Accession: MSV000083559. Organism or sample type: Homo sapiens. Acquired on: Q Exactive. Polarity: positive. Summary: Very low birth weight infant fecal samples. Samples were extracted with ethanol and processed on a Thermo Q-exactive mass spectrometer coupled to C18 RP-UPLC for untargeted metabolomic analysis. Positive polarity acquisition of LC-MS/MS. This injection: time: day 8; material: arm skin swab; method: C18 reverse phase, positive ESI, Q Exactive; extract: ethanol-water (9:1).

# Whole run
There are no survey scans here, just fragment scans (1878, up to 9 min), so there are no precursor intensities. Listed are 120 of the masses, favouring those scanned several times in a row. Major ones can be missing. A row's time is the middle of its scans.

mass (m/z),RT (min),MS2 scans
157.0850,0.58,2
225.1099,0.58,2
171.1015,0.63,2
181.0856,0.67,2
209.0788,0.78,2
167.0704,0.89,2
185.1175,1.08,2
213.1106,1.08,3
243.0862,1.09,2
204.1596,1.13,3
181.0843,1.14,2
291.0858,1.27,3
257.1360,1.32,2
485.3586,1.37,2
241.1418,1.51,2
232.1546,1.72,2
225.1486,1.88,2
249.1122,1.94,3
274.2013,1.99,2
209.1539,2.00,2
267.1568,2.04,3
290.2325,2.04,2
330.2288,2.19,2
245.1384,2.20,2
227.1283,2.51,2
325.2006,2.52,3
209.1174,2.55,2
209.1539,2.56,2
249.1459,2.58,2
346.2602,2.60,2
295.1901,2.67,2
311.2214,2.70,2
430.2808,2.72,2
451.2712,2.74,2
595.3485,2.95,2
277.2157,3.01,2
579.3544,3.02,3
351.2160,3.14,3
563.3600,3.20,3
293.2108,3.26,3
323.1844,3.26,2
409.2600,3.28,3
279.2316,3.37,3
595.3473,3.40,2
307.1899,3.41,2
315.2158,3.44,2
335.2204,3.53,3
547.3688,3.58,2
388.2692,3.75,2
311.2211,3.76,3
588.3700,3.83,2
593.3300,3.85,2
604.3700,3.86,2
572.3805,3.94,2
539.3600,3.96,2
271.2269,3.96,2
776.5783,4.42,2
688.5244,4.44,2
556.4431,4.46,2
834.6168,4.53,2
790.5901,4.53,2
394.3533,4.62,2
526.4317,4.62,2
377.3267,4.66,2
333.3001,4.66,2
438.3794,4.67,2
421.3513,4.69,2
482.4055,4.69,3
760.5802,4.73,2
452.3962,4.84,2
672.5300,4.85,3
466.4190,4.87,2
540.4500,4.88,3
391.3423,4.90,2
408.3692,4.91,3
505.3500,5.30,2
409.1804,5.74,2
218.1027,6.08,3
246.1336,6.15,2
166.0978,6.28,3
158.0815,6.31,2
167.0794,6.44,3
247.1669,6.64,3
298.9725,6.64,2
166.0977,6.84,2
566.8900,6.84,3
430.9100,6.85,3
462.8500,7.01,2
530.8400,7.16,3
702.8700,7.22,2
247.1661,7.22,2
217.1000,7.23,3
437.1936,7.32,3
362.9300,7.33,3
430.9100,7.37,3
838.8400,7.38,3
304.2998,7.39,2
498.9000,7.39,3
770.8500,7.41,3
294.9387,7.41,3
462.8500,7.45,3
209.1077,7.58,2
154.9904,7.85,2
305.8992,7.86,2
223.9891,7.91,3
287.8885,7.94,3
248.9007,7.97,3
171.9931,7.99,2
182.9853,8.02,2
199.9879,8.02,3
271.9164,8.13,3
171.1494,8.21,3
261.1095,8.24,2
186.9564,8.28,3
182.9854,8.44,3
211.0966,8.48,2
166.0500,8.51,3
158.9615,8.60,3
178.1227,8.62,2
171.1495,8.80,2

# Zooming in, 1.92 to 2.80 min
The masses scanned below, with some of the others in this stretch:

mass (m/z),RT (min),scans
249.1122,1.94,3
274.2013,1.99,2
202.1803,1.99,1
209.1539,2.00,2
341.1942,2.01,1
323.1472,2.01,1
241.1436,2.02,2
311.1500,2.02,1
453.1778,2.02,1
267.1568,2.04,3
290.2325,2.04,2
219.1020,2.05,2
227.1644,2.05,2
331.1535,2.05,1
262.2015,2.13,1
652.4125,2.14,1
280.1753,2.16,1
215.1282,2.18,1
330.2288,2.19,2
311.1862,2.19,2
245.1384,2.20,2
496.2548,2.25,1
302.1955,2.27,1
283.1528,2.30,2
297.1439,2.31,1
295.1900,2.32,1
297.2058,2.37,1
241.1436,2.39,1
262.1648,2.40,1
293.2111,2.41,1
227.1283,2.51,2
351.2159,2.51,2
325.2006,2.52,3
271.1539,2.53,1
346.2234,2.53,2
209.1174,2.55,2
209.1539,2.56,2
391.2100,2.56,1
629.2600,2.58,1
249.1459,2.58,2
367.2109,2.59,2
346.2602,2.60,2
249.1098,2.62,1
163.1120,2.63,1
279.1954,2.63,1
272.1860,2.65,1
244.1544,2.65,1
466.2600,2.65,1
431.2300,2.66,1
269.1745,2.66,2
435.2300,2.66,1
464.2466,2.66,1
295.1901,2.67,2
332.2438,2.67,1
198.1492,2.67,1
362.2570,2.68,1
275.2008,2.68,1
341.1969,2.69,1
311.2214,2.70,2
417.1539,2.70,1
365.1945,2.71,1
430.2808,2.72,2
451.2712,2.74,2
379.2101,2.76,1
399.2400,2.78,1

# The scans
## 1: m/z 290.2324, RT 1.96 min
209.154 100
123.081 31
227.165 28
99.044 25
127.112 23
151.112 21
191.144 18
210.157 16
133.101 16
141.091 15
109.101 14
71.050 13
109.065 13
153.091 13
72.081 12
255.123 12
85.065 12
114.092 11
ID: C15H32NO4+; most likely C15H28O4 as [M+NH4]+. No structure assigned. Confidence 0.80.
Fragment ions: 71.050 C4H7O+; 85.065 C5H9O+; 99.044 C5H7O2+; 109.065 C7H9O+; 109.101 C8H13+; 127.112 C8H15O+; 133.101 C10H13+; 141.091 C8H13O2+; 151.112 C10H15O+; 153.091 C9H13O2+; 191.144 C13H19O+; 209.154 C13H21O2+; 227.165 C13H23O3+

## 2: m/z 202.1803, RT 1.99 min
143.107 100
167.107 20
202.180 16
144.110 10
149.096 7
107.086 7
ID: Likely Hexanoylcholine, CCCCCC(=O)OCC[N+](C)(C)C (C11H24NO2, [M]+). Confidence 0.72. Likely class: Organonitrogen compounds.
Fragment ions: 107.086 C8H11+; 143.107 C8H15O2+ (piece *CCOC(=O)CCCCC); 202.180 C11H24NO2+ (precursor)
Structure candidates for C11H24NO2 [M]+, most likely first: Hexanoylcholine, CCCCCC(=O)OCC[N+](C)(C)C: 0.72; not listed: 0.28

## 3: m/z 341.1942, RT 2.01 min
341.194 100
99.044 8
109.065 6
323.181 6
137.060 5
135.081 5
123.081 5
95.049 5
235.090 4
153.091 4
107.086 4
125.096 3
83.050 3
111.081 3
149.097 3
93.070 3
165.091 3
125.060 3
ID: Low-mass fragments fit 149.097 C10H13O+, 107.086 C8H11+, 93.070 C7H9+, 83.050 C5H7O+.

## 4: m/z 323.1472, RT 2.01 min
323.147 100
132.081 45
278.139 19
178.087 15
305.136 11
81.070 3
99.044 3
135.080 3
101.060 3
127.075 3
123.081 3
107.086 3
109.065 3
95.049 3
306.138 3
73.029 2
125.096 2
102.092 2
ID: Ion formula probably C15H24NaO6+.

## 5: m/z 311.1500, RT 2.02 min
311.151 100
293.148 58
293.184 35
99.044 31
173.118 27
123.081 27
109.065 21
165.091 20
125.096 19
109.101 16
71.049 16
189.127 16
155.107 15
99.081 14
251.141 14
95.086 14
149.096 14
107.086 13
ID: Ion formula probably C16H23O6+. This scan alone may not settle the call. Confidence 0.74.
Fragment ions: 71.049 C4H7O+; 95.086 C7H11+; 99.044 C5H7O2+; 99.081 C6H11O+; 107.086 C8H11+; 109.065 C7H9O+; 109.101 C8H13+; 125.096 C8H13O+; 149.096 C10H13O+; 155.107 C9H15O2+; 165.091 C10H13O2+; 173.118 C9H17O3+; 189.127 C13H17O+; 311.151 C16H23O6+ (precursor)

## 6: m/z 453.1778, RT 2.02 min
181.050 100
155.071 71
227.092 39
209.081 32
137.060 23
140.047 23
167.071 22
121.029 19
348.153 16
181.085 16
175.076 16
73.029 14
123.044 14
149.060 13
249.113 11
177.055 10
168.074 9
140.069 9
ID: Ion formula probably C22H29O10+. This ion alone may not settle the call. Confidence 0.62.
Fragment ions: 73.029 C3H5O2+; 121.029 C7H5O2+; 123.044 C7H7O2+; 137.060 C8H9O2+; 140.047 C7H8O3+•; 149.060 C9H9O2+; 155.071 C8H11O3+; 167.071 C9H11O3+; 175.076 C11H11O2+; 177.055 C10H9O3+; 181.050 C9H9O4+; 181.085 C10H13O3+; 209.081 C11H13O4+; 227.092 C11H15O5+; 249.113 C14H17O4+

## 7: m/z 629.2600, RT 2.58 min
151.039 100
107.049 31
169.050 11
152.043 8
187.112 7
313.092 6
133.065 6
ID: The ion is C33H41O12+. Confidence 0.96.
Fragment ions: 107.049 C7H7O+; 133.065 C9H9O+; 151.039 C8H7O3+; 169.050 C8H9O4+; 187.112 C13H15O+; 313.092 C14H17O8+

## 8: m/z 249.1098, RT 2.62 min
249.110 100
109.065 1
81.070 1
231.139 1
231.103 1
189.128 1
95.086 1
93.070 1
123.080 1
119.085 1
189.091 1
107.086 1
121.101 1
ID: C12H18NaO4+; most likely C12H18O4 as [M+Na]+. No structure assigned. Confidence 0.93.
Fragment ions: 81.070 C6H9+; 93.070 C7H9+; 95.086 C7H11+; 107.086 C8H11+; 109.065 C7H9O+; 119.085 C9H11+; 121.101 C9H13+; 189.091 C12H13O2+; 249.110 C12H18NaO4+ (precursor)

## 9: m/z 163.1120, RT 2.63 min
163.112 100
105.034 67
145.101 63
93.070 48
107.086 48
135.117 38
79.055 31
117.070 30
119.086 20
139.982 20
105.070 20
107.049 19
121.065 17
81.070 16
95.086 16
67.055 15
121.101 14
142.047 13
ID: The ion is C11H15O+. Confidence 1.00.
Fragment ions: 67.055 C5H7+; 79.055 C6H7+; 81.070 C6H9+; 93.070 C7H9+; 95.086 C7H11+; 105.034 C7H5O+; 105.070 C8H9+; 107.049 C7H7O+; 107.086 C8H11+; 117.070 C9H9+; 119.086 C9H11+; 121.065 C8H9O+; 121.101 C9H13+; 135.117 C10H15+; 145.101 C11H13+; 163.112 C11H15O+ (precursor)

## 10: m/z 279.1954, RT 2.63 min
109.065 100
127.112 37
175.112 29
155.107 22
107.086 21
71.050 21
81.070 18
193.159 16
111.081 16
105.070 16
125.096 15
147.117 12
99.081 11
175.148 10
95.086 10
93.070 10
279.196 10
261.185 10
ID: The ion is C17H27O3+. Confidence 0.99.
Fragment ions: 71.050 C4H7O+; 81.070 C6H9+; 93.070 C7H9+; 95.086 C7H11+; 99.081 C6H11O+; 105.070 C8H9+; 107.086 C8H11+; 109.065 C7H9O+; 111.081 C7H11O+; 125.096 C8H13O+; 127.112 C8H15O+; 147.117 C11H15+; 155.107 C9H15O2+; 175.112 C12H15O+; 175.148 C13H19+; 193.159 C13H21O+; 261.185 C17H25O2+; 279.196 C17H27O3+ (precursor)

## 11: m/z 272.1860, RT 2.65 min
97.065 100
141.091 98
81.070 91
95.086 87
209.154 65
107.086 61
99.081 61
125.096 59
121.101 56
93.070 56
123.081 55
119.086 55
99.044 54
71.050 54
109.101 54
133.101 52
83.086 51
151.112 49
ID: C14H26NO4+; most likely C14H22O4 as [M+NH4]+. No structure assigned. Confidence 0.93.
Fragment ions: 71.050 C4H7O+; 81.070 C6H9+; 83.086 C6H11+; 93.070 C7H9+; 95.086 C7H11+; 97.065 C6H9O+; 99.044 C5H7O2+; 99.081 C6H11O+; 107.086 C8H11+; 109.101 C8H13+; 119.086 C9H11+; 121.101 C9H13+; 125.096 C8H13O+; 133.101 C10H13+; 141.091 C8H13O2+; 151.112 C10H15O+; 209.154 C13H21O2+

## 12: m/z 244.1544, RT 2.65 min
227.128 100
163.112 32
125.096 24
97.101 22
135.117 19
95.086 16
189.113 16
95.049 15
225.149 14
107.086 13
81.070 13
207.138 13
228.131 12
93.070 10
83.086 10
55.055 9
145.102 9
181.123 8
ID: Comes out with scan 8, and the two masses fit one molecule, C12H18O4, as [M+Na]+ there and [M+NH4]+ here. The ion is then C12H22NO4+.
Fragment ions: 55.055 C4H7+; 81.070 C6H9+; 83.086 C6H11+; 93.070 C7H9+; 95.049 C6H7O+; 95.086 C7H11+; 97.101 C7H13+; 107.086 C8H11+; 125.096 C8H13O+; 135.117 C10H15+; 145.102 C11H13+; 163.112 C11H15O+; 181.123 C11H17O2+; 189.113 C9H17O4+; 227.128 C12H19O4+

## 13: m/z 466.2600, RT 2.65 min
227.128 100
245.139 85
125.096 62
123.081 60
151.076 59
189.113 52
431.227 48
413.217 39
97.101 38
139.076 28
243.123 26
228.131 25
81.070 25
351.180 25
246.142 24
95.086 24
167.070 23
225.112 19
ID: Low-mass fragments fit 97.101 C7H13+, 95.086 C7H11+, 81.070 C6H9+. Tentative formulas, best first: C25H40NO5S+ 0.12.

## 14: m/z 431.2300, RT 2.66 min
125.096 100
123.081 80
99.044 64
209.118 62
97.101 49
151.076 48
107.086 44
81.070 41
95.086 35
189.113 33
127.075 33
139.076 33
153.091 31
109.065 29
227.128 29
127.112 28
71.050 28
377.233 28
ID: C21H35O9+; most likely C21H34O9 as [M+H]+. No structure assigned. This scan alone may not settle the call. Confidence 0.74.
Fragment ions: 71.050 C4H7O+; 81.070 C6H9+; 95.086 C7H11+; 97.101 C7H13+; 99.044 C5H7O2+; 107.086 C8H11+; 109.065 C7H9O+; 125.096 C8H13O+; 127.075 C7H11O2+; 127.112 C8H15O+; 139.076 C8H11O2+; 151.076 C9H11O2+; 153.091 C9H13O2+; 189.113 C9H17O4+; 209.118 C12H17O3+; 227.128 C12H19O4+

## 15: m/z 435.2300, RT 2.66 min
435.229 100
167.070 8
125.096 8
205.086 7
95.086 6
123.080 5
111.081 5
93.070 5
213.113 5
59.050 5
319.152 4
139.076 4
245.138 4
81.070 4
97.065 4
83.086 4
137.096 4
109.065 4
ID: The ion is C26H36KO3+. This ion alone may not settle the call. Confidence 0.94.
Fragment ions: 59.050 C3H7O+; 81.070 C6H9+; 83.086 C6H11+; 93.070 C7H9+; 95.086 C7H11+; 97.065 C6H9O+; 109.065 C7H9O+; 111.081 C7H11O+; 125.096 C8H13O+; 137.096 C9H13O+; 139.076 C8H11O2+; 167.070 C9H11O3+; 205.086 C12H13O3+; 435.229 C26H36KO3+ (precursor)

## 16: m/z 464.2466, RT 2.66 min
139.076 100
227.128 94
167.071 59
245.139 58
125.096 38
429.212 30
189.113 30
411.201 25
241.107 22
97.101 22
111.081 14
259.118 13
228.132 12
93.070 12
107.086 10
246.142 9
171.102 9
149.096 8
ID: Ion formula probably C21H38NO10+.
Fragment ions: 93.070 C7H9+; 97.101 C7H13+; 107.086 C8H11+; 111.081 C7H11O+; 125.096 C8H13O+; 139.076 C8H11O2+; 149.096 C10H13O+; 167.071 C9H11O3+; 171.102 C9H15O3+; 189.113 C9H17O4+; 227.128 C12H19O4+; 241.107 C12H17O5+; 245.139 C12H21O5+; 259.118 C12H19O6+; 411.201 C21H31O8+; 429.212 C21H33O9+

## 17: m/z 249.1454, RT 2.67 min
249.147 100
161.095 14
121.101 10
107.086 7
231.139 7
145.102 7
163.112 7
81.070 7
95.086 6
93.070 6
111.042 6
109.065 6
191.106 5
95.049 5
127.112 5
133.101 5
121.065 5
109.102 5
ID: Ion formula probably C13H22NaO3+. Confidence 0.56.
Fragment ions: 81.070 C6H9+; 93.070 C7H9+; 95.049 C6H7O+; 95.086 C7H11+; 107.086 C8H11+; 109.065 C7H9O+; 109.102 C8H13+; 111.042 C4H8NaO2+; 121.065 C8H9O+; 121.101 C9H13+; 127.112 C8H15O+; 133.101 C10H13+; 145.102 C11H13+; 161.095 C9H14NaO+; 163.112 C11H15O+; 249.147 C13H22NaO3+ (precursor)

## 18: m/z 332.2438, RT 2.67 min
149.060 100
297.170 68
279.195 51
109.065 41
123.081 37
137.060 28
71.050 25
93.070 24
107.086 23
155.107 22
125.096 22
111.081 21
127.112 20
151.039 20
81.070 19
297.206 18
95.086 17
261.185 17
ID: C17H34NO5+; most likely C17H30O5 as [M+NH4]+. No structure assigned. Confidence 0.78.
Fragment ions: 71.050 C4H7O+; 81.070 C6H9+; 93.070 C7H9+; 95.086 C7H11+; 107.086 C8H11+; 109.065 C7H9O+; 111.081 C7H11O+; 125.096 C8H13O+; 127.112 C8H15O+; 137.060 C8H9O2+; 149.060 C9H9O2+; 151.039 C8H7O3+; 155.107 C9H15O2+; 261.185 C17H25O2+; 279.195 C17H27O3+; 297.206 C17H29O4+

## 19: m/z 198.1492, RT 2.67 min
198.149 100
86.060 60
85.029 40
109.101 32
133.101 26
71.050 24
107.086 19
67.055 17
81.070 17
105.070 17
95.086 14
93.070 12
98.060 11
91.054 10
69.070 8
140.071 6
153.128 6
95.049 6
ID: Ion formula probably C11H20NO2+. Confidence 0.81.
Fragment ions: 67.055 C5H7+; 69.070 C5H9+; 71.050 C4H7O+; 81.070 C6H9+; 85.029 C4H5O2+; 86.060 C4H8NO+; 91.054 C7H7+; 93.070 C7H9+; 95.049 C6H7O+; 95.086 C7H11+; 98.060 C5H8NO+; 105.070 C8H9+; 107.086 C8H11+; 109.101 C8H13+; 133.101 C10H13+; 140.071 C7H10NO2+; 153.128 C10H17O+; 198.149 C11H20NO2+ (precursor)

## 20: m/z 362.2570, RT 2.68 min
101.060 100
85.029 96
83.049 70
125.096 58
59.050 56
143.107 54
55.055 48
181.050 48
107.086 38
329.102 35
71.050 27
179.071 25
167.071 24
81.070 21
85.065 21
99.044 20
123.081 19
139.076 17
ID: C18H36NO6+; most likely C18H32O6 as [M+NH4]+. No structure assigned. Confidence 0.89.
Fragment ions: 55.055 C4H7+; 59.050 C3H7O+; 71.050 C4H7O+; 81.070 C6H9+; 83.049 C5H7O+; 85.029 C4H5O2+; 85.065 C5H9O+; 99.044 C5H7O2+; 101.060 C5H9O2+; 107.086 C8H11+; 125.096 C8H13O+; 139.076 C8H11O2+; 143.107 C8H15O2+; 167.071 C9H11O3+; 179.071 C10H11O3+; 181.050 C9H9O4+

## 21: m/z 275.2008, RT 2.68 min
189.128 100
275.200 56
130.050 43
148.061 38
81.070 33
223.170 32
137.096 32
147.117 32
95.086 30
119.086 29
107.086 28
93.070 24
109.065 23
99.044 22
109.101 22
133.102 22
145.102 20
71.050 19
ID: The ion is C18H27O2+. Confidence 1.00.
Fragment ions: 71.050 C4H7O+; 81.070 C6H9+; 93.070 C7H9+; 95.086 C7H11+; 99.044 C5H7O2+; 107.086 C8H11+; 109.065 C7H9O+; 109.101 C8H13+; 119.086 C9H11+; 133.102 C10H13+; 137.096 C9H13O+; 145.102 C11H13+; 147.117 C11H15+; 189.128 C13H17O+; 223.170 C14H23O2+; 275.200 C18H27O2+ (precursor)

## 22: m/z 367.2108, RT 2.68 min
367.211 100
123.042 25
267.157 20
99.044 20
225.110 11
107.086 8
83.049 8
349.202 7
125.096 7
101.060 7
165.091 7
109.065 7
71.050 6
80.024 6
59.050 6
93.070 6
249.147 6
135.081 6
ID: Elutes with scan 20, and the two masses fit one molecule, C18H32O6, as [M+NH4]+ there and [M+Na]+ here. Without that clue: C20H31O6+; most likely C20H30O6 as [M+H]+. No structure assigned. This scan alone may not settle the call. Confidence 0.77.
Fragment ions: 59.050 C3H7O+; 71.050 C4H7O+; 83.049 C5H7O+; 93.070 C7H9+; 99.044 C5H7O2+; 101.060 C5H9O2+; 107.086 C8H11+; 109.065 C7H9O+; 125.096 C8H13O+; 135.081 C9H11O+; 165.091 C10H13O2+; 349.202 C20H29O5+; 367.211 C20H31O6+ (precursor)

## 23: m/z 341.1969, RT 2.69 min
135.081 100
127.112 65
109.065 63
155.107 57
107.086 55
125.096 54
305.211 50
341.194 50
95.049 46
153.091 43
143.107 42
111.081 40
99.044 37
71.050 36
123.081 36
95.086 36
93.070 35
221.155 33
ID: The ion is C18H29O6+. Confidence 0.98.
Fragment ions: 71.050 C4H7O+; 93.070 C7H9+; 95.049 C6H7O+; 95.086 C7H11+; 99.044 C5H7O2+; 107.086 C8H11+; 109.065 C7H9O+; 111.081 C7H11O+; 125.096 C8H13O+; 127.112 C8H15O+; 135.081 C9H11O+; 143.107 C8H15O2+; 153.091 C9H13O2+; 155.107 C9H15O2+; 221.155 C14H21O2+; 341.194 C18H29O6+ (precursor)

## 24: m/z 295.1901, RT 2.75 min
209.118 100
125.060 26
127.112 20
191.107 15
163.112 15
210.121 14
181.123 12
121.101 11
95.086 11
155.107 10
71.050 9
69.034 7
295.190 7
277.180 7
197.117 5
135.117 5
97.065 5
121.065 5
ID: C17H27O4+; most likely C17H26O4 as [M+H]+. No structure assigned. Confidence 0.76.
Fragment ions: 69.034 C4H5O+; 71.050 C4H7O+; 95.086 C7H11+; 97.065 C6H9O+; 121.065 C8H9O+; 121.101 C9H13+; 125.060 C7H9O2+; 127.112 C8H15O+; 135.117 C10H15+; 155.107 C9H15O2+; 163.112 C11H15O+; 181.123 C11H17O2+; 191.107 C12H15O2+; 197.117 C11H17O3+; 209.118 C12H17O3+; 277.180 C17H25O3+; 295.190 C17H27O4+ (precursor)

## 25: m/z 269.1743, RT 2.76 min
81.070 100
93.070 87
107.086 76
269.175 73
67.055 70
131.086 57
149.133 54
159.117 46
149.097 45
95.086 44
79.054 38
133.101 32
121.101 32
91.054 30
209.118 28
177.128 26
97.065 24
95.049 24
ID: The ion is C15H25O4+. Confidence 1.00.
Fragment ions: 67.055 C5H7+; 79.054 C6H7+; 81.070 C6H9+; 91.054 C7H7+; 93.070 C7H9+; 95.049 C6H7O+; 95.086 C7H11+; 97.065 C6H9O+; 107.086 C8H11+; 121.101 C9H13+; 131.086 C10H11+; 133.101 C10H13+; 149.097 C10H13O+; 149.133 C11H17+; 159.117 C12H15+; 177.128 C12H17O+; 209.118 C12H17O3+; 269.175 C15H25O4+ (precursor)

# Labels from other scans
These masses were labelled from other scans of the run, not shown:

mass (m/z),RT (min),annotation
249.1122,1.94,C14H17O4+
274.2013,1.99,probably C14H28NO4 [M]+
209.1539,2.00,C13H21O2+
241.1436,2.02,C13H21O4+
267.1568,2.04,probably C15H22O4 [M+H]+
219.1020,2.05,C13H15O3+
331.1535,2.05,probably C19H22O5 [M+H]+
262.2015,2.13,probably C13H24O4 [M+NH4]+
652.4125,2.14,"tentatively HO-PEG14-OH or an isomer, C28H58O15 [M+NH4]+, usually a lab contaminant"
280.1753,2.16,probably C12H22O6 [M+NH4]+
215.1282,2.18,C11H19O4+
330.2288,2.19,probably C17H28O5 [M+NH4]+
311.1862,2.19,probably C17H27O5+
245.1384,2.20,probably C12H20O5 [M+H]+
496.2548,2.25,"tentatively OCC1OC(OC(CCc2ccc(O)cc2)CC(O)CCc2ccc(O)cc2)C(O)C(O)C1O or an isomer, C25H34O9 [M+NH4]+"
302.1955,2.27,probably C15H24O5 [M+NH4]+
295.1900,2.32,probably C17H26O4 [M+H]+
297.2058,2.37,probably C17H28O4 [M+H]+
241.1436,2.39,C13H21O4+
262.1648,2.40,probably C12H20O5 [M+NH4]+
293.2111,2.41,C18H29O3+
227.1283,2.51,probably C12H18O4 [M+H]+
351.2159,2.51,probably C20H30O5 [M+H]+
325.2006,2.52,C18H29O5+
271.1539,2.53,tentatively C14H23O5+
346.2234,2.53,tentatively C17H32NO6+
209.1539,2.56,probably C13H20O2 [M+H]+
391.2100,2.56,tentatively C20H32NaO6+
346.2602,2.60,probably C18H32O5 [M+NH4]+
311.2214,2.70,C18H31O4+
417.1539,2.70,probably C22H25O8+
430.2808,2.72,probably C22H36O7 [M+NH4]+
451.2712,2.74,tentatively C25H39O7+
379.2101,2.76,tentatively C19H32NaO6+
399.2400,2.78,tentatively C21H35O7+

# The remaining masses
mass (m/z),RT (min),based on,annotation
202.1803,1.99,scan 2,"likely Hexanoylcholine, C11H24NO2 [M]+"
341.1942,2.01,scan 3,unknown
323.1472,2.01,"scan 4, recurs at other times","tentatively C15H24NaO6+ (perhaps background, or a peak's tail)"
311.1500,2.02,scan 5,tentatively C16H23O6+
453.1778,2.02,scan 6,tentatively C22H29O10+
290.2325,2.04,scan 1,probably C15H28O4 [M+NH4]+
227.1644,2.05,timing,probably [M+H-H2O]+ of the molecule that gives 262.2015 (C13H24O4)
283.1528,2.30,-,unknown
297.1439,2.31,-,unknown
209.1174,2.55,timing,probably [M+H-H2O]+ of the molecule that gives 227.1283 (C12H18O4)
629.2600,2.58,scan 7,C33H41O12+
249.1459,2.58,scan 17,tentatively C13H22NaO3+
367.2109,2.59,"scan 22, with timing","probably C20H30O6 [M+H]+, though it may just be [M+Na]+ of the molecule that gives 362.2570 (C18H32O6)"
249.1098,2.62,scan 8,probably C12H18O4 [M+Na]+
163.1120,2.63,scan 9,C11H15O+
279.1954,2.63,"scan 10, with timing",probably [M+H-2H2O]+ of the molecule that gives 332.2438 (C17H30O5)
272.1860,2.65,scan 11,probably C14H22O4 [M+NH4]+
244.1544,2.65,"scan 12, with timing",probably [M+NH4]+ of the molecule that gives 249.1098 (C12H18O4)
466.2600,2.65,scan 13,unknown
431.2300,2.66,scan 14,probably C21H34O9 [M+H]+
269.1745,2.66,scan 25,C15H25O4+
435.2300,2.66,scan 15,probably C26H36KO3+
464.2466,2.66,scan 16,tentatively C21H38NO10+
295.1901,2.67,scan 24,probably C17H26O4 [M+H]+
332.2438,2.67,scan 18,probably C17H30O5 [M+NH4]+
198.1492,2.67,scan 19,tentatively C11H20NO2+
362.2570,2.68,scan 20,probably C18H32O6 [M+NH4]+
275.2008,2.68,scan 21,C18H27O2+
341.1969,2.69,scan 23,C18H29O6+
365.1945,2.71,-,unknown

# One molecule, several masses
- At 2.13 min, 2 masses probably come from one molecule, C13H24O4: 262.2015 [M+NH4]+ and 227.1644 [M+H-H2O]+.
- At 2.51 min, 2 masses probably come from one molecule, C12H18O4: 227.1283 [M+H]+ and 209.1174 [M+H-H2O]+.
- At 2.62 min, 2 masses probably come from one molecule, C12H18O4: 249.1098 [M+Na]+ and 244.1544 [M+NH4]+.
- At 2.67 min, 2 masses probably come from one molecule, C17H30O5: 332.2438 [M+NH4]+ and 279.1954 [M+H-2H2O]+.